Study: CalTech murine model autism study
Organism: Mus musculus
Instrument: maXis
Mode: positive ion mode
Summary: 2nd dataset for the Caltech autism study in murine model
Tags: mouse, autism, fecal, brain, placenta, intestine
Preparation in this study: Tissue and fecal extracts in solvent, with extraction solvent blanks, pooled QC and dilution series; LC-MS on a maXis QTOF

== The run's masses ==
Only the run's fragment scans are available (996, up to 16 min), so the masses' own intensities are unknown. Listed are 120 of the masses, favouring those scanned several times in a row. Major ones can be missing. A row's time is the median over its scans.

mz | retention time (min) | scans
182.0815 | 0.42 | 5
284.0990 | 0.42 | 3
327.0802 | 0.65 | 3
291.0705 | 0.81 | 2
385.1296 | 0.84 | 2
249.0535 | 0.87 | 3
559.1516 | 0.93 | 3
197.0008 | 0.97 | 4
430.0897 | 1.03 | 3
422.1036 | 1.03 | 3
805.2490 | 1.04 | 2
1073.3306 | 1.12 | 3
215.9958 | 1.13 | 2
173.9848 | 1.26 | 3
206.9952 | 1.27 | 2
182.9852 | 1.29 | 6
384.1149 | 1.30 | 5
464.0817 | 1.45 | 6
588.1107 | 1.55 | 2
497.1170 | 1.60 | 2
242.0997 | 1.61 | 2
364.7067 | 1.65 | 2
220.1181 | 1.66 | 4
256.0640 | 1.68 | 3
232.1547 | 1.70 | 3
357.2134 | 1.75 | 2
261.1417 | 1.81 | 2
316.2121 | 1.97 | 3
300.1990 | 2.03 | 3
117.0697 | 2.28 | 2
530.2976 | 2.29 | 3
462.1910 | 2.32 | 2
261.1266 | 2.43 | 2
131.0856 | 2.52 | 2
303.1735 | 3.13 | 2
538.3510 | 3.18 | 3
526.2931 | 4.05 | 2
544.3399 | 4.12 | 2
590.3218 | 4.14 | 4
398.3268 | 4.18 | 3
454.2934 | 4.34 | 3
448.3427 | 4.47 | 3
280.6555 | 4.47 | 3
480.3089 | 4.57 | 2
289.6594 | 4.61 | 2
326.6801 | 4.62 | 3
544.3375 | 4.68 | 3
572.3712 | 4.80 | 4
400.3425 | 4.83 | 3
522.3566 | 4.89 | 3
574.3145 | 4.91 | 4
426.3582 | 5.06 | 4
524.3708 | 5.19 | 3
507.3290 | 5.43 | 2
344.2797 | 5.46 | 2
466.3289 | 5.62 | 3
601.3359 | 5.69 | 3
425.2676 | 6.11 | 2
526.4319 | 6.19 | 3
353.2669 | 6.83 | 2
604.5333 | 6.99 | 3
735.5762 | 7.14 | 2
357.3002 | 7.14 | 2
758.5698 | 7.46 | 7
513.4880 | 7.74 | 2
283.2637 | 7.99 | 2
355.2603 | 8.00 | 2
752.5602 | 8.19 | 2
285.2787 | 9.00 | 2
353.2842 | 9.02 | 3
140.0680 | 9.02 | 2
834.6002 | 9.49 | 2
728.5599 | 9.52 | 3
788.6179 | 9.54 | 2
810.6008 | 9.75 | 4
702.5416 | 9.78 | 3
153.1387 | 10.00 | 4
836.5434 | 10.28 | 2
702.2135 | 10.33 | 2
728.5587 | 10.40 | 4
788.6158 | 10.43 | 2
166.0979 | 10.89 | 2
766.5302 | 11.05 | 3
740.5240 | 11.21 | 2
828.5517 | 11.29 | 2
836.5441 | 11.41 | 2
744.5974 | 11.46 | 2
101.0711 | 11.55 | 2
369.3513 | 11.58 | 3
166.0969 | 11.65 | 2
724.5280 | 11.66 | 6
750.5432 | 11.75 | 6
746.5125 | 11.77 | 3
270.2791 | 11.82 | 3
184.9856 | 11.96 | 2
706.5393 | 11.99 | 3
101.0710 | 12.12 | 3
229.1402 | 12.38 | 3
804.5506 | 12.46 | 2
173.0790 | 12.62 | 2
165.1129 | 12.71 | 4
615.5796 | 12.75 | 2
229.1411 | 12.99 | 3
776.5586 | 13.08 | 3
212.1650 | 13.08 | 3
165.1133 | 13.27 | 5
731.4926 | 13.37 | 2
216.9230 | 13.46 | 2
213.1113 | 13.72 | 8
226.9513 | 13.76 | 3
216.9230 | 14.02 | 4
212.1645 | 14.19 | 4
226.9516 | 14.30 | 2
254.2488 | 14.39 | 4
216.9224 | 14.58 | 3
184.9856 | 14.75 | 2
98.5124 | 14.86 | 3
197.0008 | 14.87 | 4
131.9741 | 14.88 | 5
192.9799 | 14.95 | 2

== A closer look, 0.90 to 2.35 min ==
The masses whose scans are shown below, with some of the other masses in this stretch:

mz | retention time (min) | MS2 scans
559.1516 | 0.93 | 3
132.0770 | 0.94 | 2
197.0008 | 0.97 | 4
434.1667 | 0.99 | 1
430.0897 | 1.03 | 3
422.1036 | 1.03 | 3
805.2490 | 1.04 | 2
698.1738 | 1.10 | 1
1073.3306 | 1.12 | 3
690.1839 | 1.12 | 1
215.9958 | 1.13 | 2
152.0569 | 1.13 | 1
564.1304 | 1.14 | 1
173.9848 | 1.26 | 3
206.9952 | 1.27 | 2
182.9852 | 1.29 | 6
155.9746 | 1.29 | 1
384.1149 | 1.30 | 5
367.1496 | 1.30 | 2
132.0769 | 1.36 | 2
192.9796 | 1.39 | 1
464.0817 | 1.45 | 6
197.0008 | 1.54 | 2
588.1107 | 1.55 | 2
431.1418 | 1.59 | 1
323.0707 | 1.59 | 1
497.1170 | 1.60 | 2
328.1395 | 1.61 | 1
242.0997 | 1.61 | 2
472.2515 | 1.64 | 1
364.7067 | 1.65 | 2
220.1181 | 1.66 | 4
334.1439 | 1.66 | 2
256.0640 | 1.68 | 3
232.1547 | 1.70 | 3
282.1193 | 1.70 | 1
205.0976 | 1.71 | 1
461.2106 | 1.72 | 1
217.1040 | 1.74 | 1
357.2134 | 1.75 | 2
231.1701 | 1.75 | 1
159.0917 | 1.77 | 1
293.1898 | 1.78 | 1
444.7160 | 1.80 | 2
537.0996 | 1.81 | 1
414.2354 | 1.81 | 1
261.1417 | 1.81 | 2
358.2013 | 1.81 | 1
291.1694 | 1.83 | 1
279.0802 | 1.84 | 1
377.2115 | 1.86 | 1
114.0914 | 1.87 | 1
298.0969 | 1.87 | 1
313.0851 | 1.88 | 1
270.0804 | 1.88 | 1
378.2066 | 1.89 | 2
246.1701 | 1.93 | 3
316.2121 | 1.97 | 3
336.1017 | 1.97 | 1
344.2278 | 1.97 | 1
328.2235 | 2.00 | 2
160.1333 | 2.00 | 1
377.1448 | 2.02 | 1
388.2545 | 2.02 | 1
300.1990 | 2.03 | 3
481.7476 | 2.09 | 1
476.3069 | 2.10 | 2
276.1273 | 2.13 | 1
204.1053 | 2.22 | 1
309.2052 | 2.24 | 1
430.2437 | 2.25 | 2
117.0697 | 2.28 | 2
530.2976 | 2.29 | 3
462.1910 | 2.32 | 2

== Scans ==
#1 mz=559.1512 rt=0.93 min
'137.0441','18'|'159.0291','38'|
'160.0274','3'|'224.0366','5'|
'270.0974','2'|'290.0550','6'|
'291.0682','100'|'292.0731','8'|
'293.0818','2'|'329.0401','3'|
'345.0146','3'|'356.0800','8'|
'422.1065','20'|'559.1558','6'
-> Composition C20H24N8NaO10+; not identified further. Confidence 0.96. Likely class: Purine nucleosides.

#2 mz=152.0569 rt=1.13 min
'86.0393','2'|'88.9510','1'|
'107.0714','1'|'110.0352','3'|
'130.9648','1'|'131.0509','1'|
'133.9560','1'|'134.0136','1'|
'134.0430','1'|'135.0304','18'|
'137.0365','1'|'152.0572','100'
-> Composition C5H6N5O+; not identified further. Confidence 1.00.

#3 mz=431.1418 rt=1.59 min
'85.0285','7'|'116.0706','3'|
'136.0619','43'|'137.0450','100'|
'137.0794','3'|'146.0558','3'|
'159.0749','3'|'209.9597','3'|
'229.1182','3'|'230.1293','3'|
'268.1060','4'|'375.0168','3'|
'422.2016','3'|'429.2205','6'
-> Tentative formulas, best first: C17H19N8O6+ 0.15. By mass alone: 136.0619 C5H6N5+, 85.0285 C4H5O2+.

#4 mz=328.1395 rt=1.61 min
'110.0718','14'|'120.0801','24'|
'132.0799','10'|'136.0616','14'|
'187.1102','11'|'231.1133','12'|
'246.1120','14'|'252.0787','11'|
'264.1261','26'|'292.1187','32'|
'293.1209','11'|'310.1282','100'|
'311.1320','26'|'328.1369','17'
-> Composition C15H22NO7+; not identified further. Confidence 0.93.

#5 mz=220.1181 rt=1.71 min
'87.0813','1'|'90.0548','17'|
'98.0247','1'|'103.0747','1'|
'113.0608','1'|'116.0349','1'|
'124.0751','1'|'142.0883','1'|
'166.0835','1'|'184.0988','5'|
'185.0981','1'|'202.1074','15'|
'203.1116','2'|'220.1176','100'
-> Putatively pantothenic acid (C9H17NO5, [M+H]+): CC(C)(CO)C(O)C(=O)NCCC(=O)O. (Organic oxygen compounds / Organooxygen compounds)

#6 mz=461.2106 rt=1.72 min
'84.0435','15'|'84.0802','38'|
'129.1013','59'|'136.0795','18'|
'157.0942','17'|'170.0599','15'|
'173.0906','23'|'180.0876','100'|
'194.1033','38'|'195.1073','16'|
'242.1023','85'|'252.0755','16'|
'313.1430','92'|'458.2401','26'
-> Elutes with scan 5, and together they fit one molecule, C9H17NO5, as [M+H]+ there and [2M+Na]+ here. [2M+Na]+ of C9H17NO5; probably pantothenic acid, CC(C)(CO)C(O)C(=O)NCCC(=O)O or a near isomer. Another ion of the same compound would help confirm this. Confidence 0.73.

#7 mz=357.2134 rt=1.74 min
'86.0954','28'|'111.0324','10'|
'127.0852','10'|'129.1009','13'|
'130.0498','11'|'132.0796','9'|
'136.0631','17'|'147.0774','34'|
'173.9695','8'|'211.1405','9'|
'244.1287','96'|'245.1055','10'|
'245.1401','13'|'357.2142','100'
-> Ion formula probably C16H29N4O5+. Confidence 0.64.
Possible structures for C16H28N4O5 [M+H]+ (probability):
22% Ile-Pro-Gln, CCC(C)C(N)C(=O)N1CCCC1C(=O)NC(CCC(N)=O)C(=O)O
10% Leu-Pro-Gln, CC(C)CC(N)C(=O)N1CCCC1C(=O)NC(CCC(N)=O)C(=O)O
68% none of these

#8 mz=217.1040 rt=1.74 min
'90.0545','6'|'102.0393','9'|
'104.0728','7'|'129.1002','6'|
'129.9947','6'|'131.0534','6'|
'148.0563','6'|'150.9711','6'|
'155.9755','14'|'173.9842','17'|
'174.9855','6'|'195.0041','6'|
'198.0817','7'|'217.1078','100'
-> Not annotated.

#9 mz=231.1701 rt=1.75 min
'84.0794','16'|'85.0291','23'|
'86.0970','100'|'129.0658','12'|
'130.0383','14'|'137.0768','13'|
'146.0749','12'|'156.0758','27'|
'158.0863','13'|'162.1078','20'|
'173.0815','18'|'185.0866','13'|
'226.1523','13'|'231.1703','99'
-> Ion formula probably C11H23N2O3+.

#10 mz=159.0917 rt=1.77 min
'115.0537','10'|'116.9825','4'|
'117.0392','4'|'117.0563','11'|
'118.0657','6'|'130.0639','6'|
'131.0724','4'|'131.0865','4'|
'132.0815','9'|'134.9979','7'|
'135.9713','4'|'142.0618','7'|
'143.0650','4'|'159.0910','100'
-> Composition C10H11N2+; not identified further.

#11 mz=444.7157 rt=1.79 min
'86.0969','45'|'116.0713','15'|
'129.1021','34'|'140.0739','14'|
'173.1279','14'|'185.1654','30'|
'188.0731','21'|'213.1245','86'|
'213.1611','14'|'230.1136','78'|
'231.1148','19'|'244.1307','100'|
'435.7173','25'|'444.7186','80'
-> By mass alone: 129.1021 C6H13N2O+, 86.0969 C5H12N+.

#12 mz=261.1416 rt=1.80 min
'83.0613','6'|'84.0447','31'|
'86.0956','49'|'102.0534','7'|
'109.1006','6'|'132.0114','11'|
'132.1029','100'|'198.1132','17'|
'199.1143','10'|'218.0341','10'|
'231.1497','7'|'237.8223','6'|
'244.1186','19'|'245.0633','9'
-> By mass alone: 109.1006 C8H13+.

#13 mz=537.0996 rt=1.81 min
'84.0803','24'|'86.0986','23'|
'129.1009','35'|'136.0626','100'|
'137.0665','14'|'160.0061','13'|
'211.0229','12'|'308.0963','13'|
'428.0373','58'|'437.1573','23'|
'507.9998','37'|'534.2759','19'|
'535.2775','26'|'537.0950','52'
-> By mass alone: 84.0803 C5H10N+.

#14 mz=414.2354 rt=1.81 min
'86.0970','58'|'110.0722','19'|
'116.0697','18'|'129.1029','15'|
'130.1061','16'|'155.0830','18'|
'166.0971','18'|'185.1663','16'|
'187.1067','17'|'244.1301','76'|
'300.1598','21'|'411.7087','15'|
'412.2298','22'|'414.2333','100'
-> By mass alone: 166.0971 C8H12N3O+, 86.0970 C5H12N+.

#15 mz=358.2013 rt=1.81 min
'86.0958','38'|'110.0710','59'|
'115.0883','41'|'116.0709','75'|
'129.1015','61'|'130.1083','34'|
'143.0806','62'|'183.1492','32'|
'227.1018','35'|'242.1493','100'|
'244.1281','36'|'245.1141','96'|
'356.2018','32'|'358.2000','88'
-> Ion formula probably C21H28NO4+. Some main peaks are unassigned, so the spectrum may be mixed.

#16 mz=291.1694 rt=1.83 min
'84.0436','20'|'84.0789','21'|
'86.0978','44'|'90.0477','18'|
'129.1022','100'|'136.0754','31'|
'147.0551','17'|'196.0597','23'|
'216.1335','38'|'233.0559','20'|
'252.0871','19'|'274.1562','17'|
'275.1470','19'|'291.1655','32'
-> By mass alone: 136.0754 C8H10NO+, 129.1022 C6H13N2O+.

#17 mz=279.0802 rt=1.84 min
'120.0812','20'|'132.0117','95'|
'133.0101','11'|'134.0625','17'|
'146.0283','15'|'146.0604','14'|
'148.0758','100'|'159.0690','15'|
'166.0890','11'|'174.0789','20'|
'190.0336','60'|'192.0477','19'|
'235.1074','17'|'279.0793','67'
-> Tentatively O=C(O)C1CSC(Cc2c[nH]c3ccc(O)cc23)N1 (C13H14N2O3S, [M+H]+). Confidence 0.64. Likely class: Carboxylic acids and derivatives.
Possible structures for C13H14N2O3S [M+H]+ (probability):
64% O=C(O)C1CSC(Cc2c[nH]c3ccc(O)cc23)N1
36% none of these

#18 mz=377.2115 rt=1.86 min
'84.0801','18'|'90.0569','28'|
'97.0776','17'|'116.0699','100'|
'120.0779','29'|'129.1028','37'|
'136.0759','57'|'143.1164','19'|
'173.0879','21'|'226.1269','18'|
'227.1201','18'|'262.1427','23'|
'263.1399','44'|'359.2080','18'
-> By mass alone: 136.0759 C8H10NO+, 116.0699 C5H10NO2+, 84.0801 C5H10N+.

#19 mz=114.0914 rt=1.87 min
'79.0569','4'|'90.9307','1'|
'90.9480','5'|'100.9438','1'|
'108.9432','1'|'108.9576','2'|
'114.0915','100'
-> Ion formula probably C6H12NO+. Another ion of the same compound would help confirm this.

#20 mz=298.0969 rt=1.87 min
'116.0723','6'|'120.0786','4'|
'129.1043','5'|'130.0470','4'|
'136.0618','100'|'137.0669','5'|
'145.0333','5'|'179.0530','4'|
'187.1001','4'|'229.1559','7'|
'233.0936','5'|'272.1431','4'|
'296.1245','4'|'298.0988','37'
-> [M+H]+ of C11H15N5O3S; a weak lead is 5'-methylthioadenosine, CSCC1OC(n2cnc3c(N)ncnc32)C(O)C1O or something close to it. Confidence 0.56. Likely class: 5'-deoxyribonucleosides.
Possible structures for C11H15N5O3S [M+H]+ (probability):
26% 5'-methylthioadenosine, CSCC1OC(n2cnc3c(N)ncnc32)C(O)C1O
74% none of these

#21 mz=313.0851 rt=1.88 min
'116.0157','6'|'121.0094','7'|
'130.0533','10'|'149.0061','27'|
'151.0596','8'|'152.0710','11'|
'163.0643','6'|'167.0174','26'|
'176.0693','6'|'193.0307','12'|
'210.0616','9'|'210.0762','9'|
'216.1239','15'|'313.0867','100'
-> By mass alone: 152.0710 C8H10NO2+.

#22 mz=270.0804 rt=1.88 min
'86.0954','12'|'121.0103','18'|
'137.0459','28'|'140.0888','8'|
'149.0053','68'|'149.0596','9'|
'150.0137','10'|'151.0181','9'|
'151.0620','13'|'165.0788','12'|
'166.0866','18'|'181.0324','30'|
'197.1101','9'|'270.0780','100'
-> By mass alone: 166.0866 C9H12NO2+.

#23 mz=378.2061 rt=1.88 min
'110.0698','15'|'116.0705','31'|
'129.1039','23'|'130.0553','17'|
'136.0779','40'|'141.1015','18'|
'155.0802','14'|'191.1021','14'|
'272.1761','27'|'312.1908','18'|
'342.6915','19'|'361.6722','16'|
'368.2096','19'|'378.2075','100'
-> By mass alone: 116.0705 C5H10NO2+.

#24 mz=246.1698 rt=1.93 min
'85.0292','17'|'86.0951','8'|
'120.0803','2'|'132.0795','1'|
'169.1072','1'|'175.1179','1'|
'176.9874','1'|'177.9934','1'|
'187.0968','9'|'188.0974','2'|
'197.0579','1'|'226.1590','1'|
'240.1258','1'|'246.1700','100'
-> Composition C12H24NO4+; not identified further. Confidence 0.98.

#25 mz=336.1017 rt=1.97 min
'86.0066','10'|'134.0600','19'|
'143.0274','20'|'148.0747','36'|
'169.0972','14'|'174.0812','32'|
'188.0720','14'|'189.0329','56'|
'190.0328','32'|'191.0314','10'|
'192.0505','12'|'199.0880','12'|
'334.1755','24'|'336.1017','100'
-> Ion formula probably C15H18N3O4S+. Confidence 0.57.
Possible structures for C15H17N3O4S [M+H]+ (probability):
11% O=C(O)CNC(=O)C1CSC(Cc2c[nH]c3ccc(O)cc23)N1 (in silico)
89% none of these

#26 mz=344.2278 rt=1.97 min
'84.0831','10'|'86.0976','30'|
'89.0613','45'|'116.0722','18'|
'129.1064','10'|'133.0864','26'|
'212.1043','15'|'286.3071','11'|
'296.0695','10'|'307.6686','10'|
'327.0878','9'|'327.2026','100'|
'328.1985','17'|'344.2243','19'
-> Ion formula probably C14H34NO8+.

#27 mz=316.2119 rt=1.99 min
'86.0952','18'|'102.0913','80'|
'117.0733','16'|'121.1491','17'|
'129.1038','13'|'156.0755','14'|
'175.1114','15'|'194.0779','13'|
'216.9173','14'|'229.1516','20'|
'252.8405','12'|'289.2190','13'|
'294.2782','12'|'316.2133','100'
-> Ion formula probably C16H30NO5+. Some main peaks are unassigned, so the spectrum may be mixed.

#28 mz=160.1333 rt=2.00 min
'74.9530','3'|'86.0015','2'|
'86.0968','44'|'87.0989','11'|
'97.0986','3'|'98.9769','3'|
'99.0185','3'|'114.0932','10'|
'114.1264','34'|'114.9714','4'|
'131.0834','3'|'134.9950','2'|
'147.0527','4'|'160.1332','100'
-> Composition C8H18NO2+; not identified further. This scan alone may not settle the call.

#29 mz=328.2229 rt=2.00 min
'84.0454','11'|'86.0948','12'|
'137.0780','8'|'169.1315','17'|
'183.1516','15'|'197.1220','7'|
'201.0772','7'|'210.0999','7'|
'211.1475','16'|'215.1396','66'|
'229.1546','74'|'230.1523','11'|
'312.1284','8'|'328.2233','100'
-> Likely formula C16H29N3O4 ([M+H]+, ion C16H30N3O4+). Confidence 0.81.
Possible structures for C16H29N3O4 [M+H]+ (probability):
15% Ile-Pro-Val, CCC(C)C(N)C(=O)N1CCCC1C(=O)NC(C(=O)O)C(C)C
14% CCC(C)C(NC(=O)C1CCCN1C(=O)C(N)C(C)C)C(=O)O
6% Diprotin B, CC(C)CC(NC(=O)C1CCCN1C(=O)C(N)C(C)C)C(=O)O
4% Leu-Pro-Val, CC(C)CC(N)C(=O)N1CCCC1C(=O)NC(C(=O)O)C(C)C
61% none of these

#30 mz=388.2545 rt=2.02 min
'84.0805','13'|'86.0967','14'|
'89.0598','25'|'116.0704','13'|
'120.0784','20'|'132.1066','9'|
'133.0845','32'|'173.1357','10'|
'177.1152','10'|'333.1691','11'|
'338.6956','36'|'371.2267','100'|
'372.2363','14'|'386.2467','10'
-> [M+NH4]+ of C16H34O9, probably Octaethylene glycol, OCCOCCOCCOCCOCCOCCOCCOCCO. Confidence 0.83. Likely class: Organooxygen compounds. This scan alone may not settle the call.
Possible structures for C16H34O9 [M+NH4]+ (probability):
83% Octaethylene glycol, OCCOCCOCCOCCOCCOCCOCCOCCO
17% none of these

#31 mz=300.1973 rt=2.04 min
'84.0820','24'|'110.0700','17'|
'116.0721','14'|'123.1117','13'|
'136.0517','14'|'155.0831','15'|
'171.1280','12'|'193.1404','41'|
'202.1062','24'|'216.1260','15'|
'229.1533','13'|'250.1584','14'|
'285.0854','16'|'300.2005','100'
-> No annotation.

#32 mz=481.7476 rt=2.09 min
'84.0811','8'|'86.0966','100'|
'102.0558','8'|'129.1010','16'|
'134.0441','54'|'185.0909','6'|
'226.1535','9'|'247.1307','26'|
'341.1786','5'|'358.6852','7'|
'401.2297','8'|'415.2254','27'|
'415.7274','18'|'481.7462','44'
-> By mass alone: 86.0966 C5H12N+, 84.0811 C5H10N+.

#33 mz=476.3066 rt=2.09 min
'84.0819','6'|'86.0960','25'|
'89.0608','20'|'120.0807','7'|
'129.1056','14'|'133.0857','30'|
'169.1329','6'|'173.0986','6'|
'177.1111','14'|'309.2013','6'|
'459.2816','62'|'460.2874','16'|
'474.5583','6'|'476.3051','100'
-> Ion formula probably C20H46NO11+. Confidence 0.74.

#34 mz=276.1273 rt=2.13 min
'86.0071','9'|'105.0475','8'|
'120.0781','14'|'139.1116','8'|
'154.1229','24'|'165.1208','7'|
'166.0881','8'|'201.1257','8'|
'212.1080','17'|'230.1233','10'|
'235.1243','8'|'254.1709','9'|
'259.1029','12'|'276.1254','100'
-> By mass alone: 154.1229 C9H16NO+, 139.1116 C9H15O+.

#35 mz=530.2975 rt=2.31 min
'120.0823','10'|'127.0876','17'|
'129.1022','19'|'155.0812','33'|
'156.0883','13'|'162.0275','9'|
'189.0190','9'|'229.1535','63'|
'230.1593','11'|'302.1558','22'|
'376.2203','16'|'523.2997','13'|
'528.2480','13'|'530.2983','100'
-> Ion formula probably C27H40N5O6+.

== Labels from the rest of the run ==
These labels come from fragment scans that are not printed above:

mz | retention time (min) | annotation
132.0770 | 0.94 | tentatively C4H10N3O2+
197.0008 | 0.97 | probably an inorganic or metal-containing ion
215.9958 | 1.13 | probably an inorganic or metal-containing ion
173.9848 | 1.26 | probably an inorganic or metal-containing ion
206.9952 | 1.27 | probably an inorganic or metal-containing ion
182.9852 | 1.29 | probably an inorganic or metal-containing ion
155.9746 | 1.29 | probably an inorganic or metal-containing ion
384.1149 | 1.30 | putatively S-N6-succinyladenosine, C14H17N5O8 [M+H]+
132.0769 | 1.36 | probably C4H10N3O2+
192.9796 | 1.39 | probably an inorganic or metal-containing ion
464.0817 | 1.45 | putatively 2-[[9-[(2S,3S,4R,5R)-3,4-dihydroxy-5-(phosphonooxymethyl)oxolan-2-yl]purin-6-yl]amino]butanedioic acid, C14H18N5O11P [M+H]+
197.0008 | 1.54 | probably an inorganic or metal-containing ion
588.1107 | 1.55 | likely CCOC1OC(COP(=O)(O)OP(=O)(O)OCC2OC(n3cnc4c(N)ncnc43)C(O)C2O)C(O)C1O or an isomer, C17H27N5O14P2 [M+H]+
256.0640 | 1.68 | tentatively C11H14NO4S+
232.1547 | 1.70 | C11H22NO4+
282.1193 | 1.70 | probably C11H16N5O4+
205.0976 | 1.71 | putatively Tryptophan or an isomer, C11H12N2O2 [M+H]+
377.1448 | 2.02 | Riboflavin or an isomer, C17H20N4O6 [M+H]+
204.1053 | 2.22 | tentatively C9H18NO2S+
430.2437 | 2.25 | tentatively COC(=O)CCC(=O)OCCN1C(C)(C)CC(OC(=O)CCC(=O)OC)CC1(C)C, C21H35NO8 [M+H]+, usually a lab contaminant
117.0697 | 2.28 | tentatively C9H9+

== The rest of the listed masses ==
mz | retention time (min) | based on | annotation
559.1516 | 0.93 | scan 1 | C20H24N8NaO10+
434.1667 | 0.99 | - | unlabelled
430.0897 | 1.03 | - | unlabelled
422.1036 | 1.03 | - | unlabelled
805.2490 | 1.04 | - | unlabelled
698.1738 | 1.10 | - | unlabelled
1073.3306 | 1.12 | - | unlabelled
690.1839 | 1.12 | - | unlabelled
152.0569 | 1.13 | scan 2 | C5H6N5O+
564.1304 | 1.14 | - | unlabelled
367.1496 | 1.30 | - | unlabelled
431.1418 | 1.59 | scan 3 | unlabelled
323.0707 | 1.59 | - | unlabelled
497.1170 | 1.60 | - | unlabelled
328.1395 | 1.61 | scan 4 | C15H22NO7+
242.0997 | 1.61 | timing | probably [M+Na]+ of the molecule that gives 220.1181 (putatively pantothenic acid)
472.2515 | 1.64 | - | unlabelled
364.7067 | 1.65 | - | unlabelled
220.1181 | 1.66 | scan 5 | putatively pantothenic acid, C9H17NO5 [M+H]+
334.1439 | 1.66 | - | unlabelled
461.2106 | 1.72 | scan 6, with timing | probably [2M+Na]+ of the molecule that gives 220.1181 (putatively pantothenic acid)
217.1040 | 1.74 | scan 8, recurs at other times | unlabelled (perhaps background, or a peak's tail)
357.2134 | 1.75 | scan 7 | tentatively C16H29N4O5+
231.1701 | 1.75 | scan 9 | tentatively C11H23N2O3+
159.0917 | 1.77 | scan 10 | probably C10H11N2+
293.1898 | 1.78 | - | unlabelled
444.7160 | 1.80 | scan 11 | unlabelled
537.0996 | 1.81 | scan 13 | unlabelled
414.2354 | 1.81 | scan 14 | unlabelled
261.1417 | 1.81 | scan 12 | unlabelled
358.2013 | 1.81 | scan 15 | tentatively C21H28NO4+ (the spectrum may be mixed)
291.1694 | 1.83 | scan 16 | unlabelled
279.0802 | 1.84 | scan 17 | tentatively O=C(O)C1CSC(Cc2c[nH]c3ccc(O)cc23)N1, C13H14N2O3S [M+H]+
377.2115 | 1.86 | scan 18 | unlabelled
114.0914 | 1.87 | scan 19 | tentatively C6H12NO+
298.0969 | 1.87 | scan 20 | tentatively 5'-methylthioadenosine or an isomer, C11H15N5O3S [M+H]+
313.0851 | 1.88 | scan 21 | unlabelled
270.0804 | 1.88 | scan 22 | unlabelled
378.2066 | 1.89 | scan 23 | unlabelled
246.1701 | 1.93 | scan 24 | C12H24NO4+
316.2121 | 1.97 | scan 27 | tentatively C16H30NO5+ (the spectrum may be mixed)
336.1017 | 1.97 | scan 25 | tentatively C15H18N3O4S+
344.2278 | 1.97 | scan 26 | tentatively C14H34NO8+
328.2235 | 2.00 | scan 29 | probably C16H29N3O4 [M+H]+
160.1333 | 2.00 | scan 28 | probably C8H18NO2+
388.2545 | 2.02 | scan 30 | likely Octaethylene glycol, C16H34O9 [M+NH4]+, usually a lab contaminant
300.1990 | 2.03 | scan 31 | unlabelled
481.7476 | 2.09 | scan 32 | unlabelled
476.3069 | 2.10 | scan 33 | tentatively C20H46NO11+
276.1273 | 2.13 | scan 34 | unlabelled
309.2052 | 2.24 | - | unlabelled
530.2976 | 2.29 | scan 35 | tentatively C27H40N5O6+
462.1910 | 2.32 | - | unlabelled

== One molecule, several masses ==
- At 1.66 min, 3 masses probably come from one molecule, putatively pantothenic acid (C9H17NO5): 220.1181 [M+H]+, 242.0997 [M+Na]+ and 461.2106 [2M+Na]+.